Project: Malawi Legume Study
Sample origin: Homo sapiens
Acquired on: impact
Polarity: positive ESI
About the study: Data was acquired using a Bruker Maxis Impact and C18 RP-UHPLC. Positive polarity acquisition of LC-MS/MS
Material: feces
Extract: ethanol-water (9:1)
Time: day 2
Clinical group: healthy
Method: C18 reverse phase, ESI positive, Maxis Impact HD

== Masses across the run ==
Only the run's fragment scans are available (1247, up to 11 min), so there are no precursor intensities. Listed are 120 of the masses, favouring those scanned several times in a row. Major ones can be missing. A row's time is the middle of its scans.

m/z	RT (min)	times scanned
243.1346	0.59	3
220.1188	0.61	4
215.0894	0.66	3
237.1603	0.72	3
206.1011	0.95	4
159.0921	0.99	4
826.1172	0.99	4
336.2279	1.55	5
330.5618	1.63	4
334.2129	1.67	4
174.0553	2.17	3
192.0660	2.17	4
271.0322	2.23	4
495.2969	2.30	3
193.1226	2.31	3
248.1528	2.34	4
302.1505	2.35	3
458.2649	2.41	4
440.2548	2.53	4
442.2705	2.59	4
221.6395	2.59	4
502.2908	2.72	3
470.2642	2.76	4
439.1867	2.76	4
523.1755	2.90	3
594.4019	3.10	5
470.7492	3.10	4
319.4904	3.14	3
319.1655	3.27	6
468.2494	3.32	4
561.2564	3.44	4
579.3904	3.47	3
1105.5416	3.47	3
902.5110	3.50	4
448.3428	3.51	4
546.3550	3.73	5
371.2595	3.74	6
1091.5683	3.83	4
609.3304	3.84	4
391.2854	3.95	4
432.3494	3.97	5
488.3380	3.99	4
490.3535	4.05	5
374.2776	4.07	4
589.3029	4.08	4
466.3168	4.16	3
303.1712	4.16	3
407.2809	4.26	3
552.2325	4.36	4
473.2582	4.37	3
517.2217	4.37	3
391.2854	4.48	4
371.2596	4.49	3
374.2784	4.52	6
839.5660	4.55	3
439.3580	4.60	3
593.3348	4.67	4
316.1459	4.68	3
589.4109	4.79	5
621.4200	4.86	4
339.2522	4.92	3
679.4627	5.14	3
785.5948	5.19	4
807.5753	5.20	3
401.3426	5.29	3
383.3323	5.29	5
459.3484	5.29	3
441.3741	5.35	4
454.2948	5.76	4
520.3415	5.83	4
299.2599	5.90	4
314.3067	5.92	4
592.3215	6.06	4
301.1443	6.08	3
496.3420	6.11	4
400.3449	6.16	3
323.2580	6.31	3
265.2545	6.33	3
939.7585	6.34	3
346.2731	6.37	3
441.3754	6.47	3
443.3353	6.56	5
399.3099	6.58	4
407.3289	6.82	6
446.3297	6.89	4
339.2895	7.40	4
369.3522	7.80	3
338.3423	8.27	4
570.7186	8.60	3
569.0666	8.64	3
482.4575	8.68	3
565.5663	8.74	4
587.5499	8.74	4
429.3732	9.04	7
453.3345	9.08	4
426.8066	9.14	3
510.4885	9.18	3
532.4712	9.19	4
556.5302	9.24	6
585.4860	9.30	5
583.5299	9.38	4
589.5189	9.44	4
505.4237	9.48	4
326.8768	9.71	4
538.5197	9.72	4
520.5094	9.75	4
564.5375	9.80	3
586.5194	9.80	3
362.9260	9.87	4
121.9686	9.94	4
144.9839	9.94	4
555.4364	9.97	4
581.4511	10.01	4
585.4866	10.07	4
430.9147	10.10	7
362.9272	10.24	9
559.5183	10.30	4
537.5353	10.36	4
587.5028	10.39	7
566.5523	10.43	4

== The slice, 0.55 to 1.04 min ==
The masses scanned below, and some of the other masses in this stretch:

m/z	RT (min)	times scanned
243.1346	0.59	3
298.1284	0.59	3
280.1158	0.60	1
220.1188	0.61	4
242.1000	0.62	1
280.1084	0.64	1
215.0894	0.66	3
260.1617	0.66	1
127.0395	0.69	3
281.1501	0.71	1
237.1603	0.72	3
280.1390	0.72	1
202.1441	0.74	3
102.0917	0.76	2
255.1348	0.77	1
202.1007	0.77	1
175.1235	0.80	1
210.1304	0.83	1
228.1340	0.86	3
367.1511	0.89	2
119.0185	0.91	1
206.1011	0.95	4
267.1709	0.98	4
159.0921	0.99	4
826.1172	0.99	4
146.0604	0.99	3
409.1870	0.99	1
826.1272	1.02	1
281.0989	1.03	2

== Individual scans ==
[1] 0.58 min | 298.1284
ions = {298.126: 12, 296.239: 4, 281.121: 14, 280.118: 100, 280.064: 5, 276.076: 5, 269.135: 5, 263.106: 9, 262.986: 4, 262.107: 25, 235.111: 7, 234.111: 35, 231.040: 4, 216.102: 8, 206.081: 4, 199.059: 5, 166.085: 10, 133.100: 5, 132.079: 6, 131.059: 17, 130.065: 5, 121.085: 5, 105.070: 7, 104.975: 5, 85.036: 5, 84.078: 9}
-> Ion formula probably C14H20NO6+. Estimated probability 0.83.
Peak assignments: 105.070: C8H9+ (C6H11NO6 lost); 130.065: C9H8N+ (C5H12O6 lost); 199.059: C9H11O5+ (C5H9NO lost); 206.081: C11H12NO3+ (C3H8O3 lost); 216.102: C13H14NO2+; 262.107: C14H16NO4+ (2 H2O lost); 280.118: C14H18NO5+ (H2O lost); 298.126: precursor

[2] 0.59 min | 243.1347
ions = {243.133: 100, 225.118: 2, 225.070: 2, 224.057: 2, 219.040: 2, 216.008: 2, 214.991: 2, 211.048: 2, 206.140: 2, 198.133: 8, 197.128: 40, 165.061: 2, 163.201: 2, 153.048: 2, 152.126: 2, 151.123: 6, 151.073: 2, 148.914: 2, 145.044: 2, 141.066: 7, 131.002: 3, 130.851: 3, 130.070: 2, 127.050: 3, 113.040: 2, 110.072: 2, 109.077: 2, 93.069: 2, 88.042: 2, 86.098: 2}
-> Likely formula C11H18N2O4 ([M+H]+, ion C11H19N2O4+). Estimated probability 0.95. Likely class: Carboxylic acids and derivatives.
Chance of each structure for C11H18N2O4 [M+H]+: Pyroglutamylleucine, CC(C)CC(NC(=O)C1CCC(=O)N1)C(=O)O (0.21); PyroglutamylIsoleucine, CCC(C)C(NC(=O)C1CCC(=O)N1)C(=O)O (0.04); other (0.75)
Peak assignments: 93.069: C7H9+ (C4H10N2O4 lost); 109.077: C6H9N2+ (C5H10O4 lost); 113.040: C9H5+; 127.050: C5H7N2O2+ (C6H12O2 lost); 141.066: C6H9N2O2+ (C5H10O2 lost); 151.073: C4H11N2O4+ (C7H8 lost); 151.123: C9H15N2+ (C2H4O4 lost); 197.128: C10H17N2O2+ (CH2O2 lost); 243.133: precursor

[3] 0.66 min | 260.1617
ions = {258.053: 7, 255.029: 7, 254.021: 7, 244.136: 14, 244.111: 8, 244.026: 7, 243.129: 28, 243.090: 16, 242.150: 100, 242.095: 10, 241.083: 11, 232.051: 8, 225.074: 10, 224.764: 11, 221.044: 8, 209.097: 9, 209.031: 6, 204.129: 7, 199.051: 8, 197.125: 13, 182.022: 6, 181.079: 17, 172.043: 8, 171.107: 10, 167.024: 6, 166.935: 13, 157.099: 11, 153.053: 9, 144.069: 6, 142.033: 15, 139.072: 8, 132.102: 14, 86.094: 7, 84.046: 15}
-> Elutes with scan 2, and together they fit one molecule, C11H18N2O4, as [M+H]+ there and [M+NH4]+ here. So this ion is probably C11H22N3O4+.

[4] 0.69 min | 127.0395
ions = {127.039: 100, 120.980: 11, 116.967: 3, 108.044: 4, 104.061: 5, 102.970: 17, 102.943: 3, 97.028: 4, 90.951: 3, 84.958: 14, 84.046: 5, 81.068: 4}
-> Ion formula probably C6H7O3+. This scan alone may not settle the call.

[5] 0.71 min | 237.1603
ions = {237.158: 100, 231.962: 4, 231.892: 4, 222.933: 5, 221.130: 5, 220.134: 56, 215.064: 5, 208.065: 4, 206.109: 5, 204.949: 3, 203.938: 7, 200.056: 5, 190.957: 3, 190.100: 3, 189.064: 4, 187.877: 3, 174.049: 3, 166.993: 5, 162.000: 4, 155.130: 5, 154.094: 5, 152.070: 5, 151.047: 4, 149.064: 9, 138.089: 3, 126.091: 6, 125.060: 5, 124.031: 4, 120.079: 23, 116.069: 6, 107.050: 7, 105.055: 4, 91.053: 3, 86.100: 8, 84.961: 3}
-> Losses from the precursor: NH3 to 220.134.

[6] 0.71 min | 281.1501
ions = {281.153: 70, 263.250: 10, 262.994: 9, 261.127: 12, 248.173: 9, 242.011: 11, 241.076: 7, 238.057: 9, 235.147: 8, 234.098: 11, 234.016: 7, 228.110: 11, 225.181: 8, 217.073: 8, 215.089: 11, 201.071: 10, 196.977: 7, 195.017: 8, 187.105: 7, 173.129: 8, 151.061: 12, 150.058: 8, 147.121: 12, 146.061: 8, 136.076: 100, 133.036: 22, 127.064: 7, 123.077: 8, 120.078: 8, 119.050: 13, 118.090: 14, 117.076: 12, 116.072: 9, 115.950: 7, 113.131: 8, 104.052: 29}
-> Likely formula C14H20N2O4 ([M+H]+, ion C14H21N2O4+).

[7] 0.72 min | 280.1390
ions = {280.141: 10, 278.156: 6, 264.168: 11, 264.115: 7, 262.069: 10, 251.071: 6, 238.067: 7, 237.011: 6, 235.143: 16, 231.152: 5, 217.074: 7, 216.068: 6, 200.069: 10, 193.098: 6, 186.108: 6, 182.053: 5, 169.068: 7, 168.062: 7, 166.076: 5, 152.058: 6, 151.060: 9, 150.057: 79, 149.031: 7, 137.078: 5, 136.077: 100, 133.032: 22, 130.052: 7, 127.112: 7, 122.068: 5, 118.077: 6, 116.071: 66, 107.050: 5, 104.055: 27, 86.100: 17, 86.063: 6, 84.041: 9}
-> Small ions: 136.077 C8H10NO+, 116.071 C5H10NO2+. Possible markers: 136.077 (tyrosine immonium).

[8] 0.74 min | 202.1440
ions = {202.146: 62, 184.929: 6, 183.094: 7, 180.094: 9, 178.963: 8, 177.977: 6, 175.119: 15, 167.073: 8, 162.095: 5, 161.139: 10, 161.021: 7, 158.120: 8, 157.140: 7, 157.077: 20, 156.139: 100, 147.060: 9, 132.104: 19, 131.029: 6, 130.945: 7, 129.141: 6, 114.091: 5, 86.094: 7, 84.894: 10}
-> Likely formula C10H19NO3 ([M+H]+, ion C10H20NO3+). Estimated probability 0.88.
Peak assignments: 114.091: C6H12NO+ (C4H8O2 lost); 156.139: C9H18NO+ (CH2O2 lost); 202.146: precursor

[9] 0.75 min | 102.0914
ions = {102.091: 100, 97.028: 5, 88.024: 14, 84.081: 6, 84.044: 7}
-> The ion is C5H12NO+.

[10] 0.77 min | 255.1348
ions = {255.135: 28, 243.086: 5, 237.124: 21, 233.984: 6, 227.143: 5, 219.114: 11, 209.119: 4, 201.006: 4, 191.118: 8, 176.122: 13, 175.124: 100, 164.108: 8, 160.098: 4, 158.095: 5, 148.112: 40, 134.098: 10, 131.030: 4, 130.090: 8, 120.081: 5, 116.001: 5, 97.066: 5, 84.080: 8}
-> Tentatively pyrraline, NC(CCCCn1c(C=O)ccc1CO)C(=O)O (C12H18N2O4, [M+H]+). Estimated probability 0.62.
Chance of each structure for C12H18N2O4 [M+H]+: pyrraline, NC(CCCCn1c(C=O)ccc1CO)C(=O)O (0.62); NCCCCC(C(=O)O)n1c(C=O)ccc1CO (in silico) (0.03); other (0.35)
Peak assignments: 84.080: C5H10N+ (C7H9NO4 lost); 97.066: C6H9O+ (C6H10N2O3 lost); 120.081: C8H10N+ (C4H9NO4 lost); 134.098: C9H12N+ (C3H7NO4 lost); 148.112: C10H14N+ (C2H5NO4 lost); 160.098: C7H14NO3+ (C5H5NO lost); 164.108: C10H14NO+ (C2H5NO3 lost); 175.124: C11H15N2+ (CH4O4 lost); 191.118: C11H15N2O+ (CH2O2 + H2O lost); 219.114: C12H15N2O2+ (2 H2O lost); 237.124: C12H17N2O3+ (H2O lost); 255.135: precursor

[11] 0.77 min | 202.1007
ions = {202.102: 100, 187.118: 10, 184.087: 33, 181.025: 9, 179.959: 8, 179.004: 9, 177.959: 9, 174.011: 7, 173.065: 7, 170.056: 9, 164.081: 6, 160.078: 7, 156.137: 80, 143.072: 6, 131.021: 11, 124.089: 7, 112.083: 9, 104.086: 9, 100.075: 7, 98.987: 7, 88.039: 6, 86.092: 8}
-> Not annotated.

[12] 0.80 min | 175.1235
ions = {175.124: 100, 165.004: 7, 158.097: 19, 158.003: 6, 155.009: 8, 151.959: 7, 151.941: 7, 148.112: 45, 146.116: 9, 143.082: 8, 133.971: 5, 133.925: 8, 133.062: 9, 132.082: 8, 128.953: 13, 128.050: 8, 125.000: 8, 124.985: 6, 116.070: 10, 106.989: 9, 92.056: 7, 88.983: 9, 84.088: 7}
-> Ion formula probably C11H15N2+. Possibly formed in the source.

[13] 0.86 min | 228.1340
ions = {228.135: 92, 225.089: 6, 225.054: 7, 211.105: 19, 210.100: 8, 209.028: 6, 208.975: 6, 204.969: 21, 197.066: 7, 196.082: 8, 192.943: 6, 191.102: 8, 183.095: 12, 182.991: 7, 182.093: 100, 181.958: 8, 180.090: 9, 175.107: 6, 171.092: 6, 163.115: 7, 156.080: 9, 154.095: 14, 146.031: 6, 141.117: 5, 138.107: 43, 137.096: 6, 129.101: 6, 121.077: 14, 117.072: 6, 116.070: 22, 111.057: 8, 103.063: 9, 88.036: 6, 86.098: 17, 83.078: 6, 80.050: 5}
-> Ion formula probably C10H18N3O3+. This spectrum alone may not be enough to confirm it. Estimated probability 0.73.
Peak assignments: 80.050: C5H6N+ (C5H12N2O3 lost); 86.098: C5H12N+ (C5H6N2O3 lost); 116.070: C5H10NO2+ (C5H8N2O lost); 121.077: C7H9N2+ (C3H9NO3 lost); 137.096: C9H13O+ (CH5N3O2 lost); 175.107: C7H15N2O3+ (C3H3N lost); 182.093: C8H12N3O2+ (C2H6O lost); 228.135: precursor

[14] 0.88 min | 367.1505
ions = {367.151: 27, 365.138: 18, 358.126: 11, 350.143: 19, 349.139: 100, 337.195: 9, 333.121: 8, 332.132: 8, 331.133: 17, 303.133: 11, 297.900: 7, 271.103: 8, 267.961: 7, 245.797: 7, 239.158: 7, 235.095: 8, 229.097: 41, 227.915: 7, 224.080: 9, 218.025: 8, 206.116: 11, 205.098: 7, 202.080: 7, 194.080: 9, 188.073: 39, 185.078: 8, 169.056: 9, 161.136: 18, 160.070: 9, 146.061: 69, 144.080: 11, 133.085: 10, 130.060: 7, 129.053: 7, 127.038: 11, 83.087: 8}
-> Ion formula probably C17H23N2O7+. This scan alone may not settle the call. Estimated probability 0.75.
Chance of each structure for C17H22N2O7 [M+H]+: N-(1-Deoxy-1-fructosyl)tryptophan, O=C(O)C(Cc1c[nH]c2ccccc12)NCC1(O)OC(CO)C(O)C1O (0.22); O=C(O)C(Cc1c[nH]c2ccccc12)NCC1(O)OCC(O)C(O)C1O (0.05); O=C(O)C(Cc1c[nH]c2ccccc12)NC1OC(CO)C(O)C(O)C1O (0.03); other (0.70)
Peak assignments: 83.087: C6H11+; 127.038: C6H7O3+; 146.061: C9H8NO+; 185.078: C4H13N2O6+ (C13H10O lost); 205.098: C11H13N2O2+ (C6H10O5 lost); 229.097: C13H13N2O2+ (C4H10O5 lost); 235.095: C8H15N2O6+ (C9H8O lost); 303.133: C16H19N2O4+ (CH2O2 + H2O lost); 349.139: C17H21N2O6+ (H2O lost); 367.151: precursor

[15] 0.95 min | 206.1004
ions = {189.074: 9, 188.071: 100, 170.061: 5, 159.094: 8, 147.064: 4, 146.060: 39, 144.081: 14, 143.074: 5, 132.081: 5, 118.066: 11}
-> Small ions: 144.081 C10H10N+, 118.066 C8H8N+.

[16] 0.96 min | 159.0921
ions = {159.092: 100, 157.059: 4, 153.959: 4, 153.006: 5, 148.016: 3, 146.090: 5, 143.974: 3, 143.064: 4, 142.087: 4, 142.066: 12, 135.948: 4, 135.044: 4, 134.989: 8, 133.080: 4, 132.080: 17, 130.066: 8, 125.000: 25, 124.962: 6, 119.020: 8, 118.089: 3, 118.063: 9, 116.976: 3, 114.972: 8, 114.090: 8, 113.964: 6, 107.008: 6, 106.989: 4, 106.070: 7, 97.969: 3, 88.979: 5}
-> Ion formula probably C10H11N2+.

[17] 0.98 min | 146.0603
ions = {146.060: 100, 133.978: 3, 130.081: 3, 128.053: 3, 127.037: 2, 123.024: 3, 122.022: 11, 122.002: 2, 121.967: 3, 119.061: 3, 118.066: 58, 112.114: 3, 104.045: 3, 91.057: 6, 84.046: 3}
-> The ion is C9H8NO+. This scan alone may not settle the call. Estimated probability 0.98.
Peak assignments: 118.066: C8H8N+ (CO lost); 146.060: precursor

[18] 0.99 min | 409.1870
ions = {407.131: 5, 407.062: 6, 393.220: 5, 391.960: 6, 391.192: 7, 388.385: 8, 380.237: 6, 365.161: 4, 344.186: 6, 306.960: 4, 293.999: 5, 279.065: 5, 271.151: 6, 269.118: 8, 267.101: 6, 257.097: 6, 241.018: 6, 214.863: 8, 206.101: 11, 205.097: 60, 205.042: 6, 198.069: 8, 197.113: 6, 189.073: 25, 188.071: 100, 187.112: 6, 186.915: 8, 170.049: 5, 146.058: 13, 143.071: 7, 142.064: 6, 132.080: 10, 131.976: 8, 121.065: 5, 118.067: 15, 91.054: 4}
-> Ion formula probably C22H25N4O4+. Estimated probability 0.85.
Peak assignments: 91.054: C7H7+; 121.065: C8H9O+; 132.080: C9H10N+; 143.071: C7H11O3+; 187.112: C13H15O+; 188.071: C11H10NO2+; 205.097: C11H13N2O2+; 257.097: C19H13O+ (C3H12N4O3 lost); 269.118: C17H17O3+ (C5H8N4O lost); 279.065: C17H11O4+ (C5H14N4 lost); 365.161: C20H21N4O3+ (C2H4O lost)

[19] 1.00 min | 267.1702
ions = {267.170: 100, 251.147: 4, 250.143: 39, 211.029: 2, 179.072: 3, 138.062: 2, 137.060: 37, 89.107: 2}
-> Tentatively COc1cc(CCC(=O)NCCCCN)ccc1O (C14H22N2O3, [M+H]+). Estimated probability 0.70.
Chance of each structure for C14H22N2O3 [M+H]+: COc1cc(CCC(=O)NCCCCN)ccc1O (0.70); other (0.30)
Peak assignments: 89.107: C4H13N2+ (C10H10O3 lost); 137.060: C8H9O2+ (C6H14N2O lost); 179.072: C10H11O3+ (C4H12N2 lost); 250.143: C14H20NO3+ (NH3 lost); 267.170: precursor

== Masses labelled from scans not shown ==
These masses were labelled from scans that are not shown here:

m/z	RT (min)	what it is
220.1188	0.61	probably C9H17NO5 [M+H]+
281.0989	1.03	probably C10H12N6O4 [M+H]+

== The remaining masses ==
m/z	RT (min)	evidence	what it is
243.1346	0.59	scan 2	probably C11H18N2O4 [M+H]+
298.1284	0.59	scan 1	tentatively C14H20NO6+
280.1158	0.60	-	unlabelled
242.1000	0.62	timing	probably [M+Na]+ of the molecule that gives 220.1188 (C9H17NO5)
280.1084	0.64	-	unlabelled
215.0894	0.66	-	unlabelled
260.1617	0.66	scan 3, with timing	probably [M+NH4]+ of the molecule that gives 243.1346 (C11H18N2O4)
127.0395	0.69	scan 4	tentatively C6H7O3+
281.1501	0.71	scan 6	probably C14H20N2O4 [M+H]+
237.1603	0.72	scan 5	unlabelled
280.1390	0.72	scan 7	unlabelled
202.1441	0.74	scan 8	probably C10H19NO3 [M+H]+
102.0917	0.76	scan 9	probably C5H12NO+
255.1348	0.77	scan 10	tentatively pyrraline, C12H18N2O4 [M+H]+
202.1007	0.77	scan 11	unlabelled
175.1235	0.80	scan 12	tentatively C11H15N2+
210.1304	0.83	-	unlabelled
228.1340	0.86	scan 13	tentatively C10H18N3O3+
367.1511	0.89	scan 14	tentatively C17H23N2O7+
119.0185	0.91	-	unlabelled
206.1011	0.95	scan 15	unlabelled
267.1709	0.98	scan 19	tentatively COc1cc(CCC(=O)NCCCCN)ccc1O, C14H22N2O3 [M+H]+
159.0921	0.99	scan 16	tentatively C10H11N2+
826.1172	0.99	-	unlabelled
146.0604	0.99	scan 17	probably C9H8NO+
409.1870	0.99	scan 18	tentatively C22H25N4O4+
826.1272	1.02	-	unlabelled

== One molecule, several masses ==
- At 0.59 min, 2 masses probably come from one molecule, C11H18N2O4: 243.1346 [M+H]+ and 260.1617 [M+NH4]+.
- At 0.61 min, 2 masses probably come from one molecule, C9H17NO5: 220.1188 [M+H]+ and 242.1000 [M+Na]+.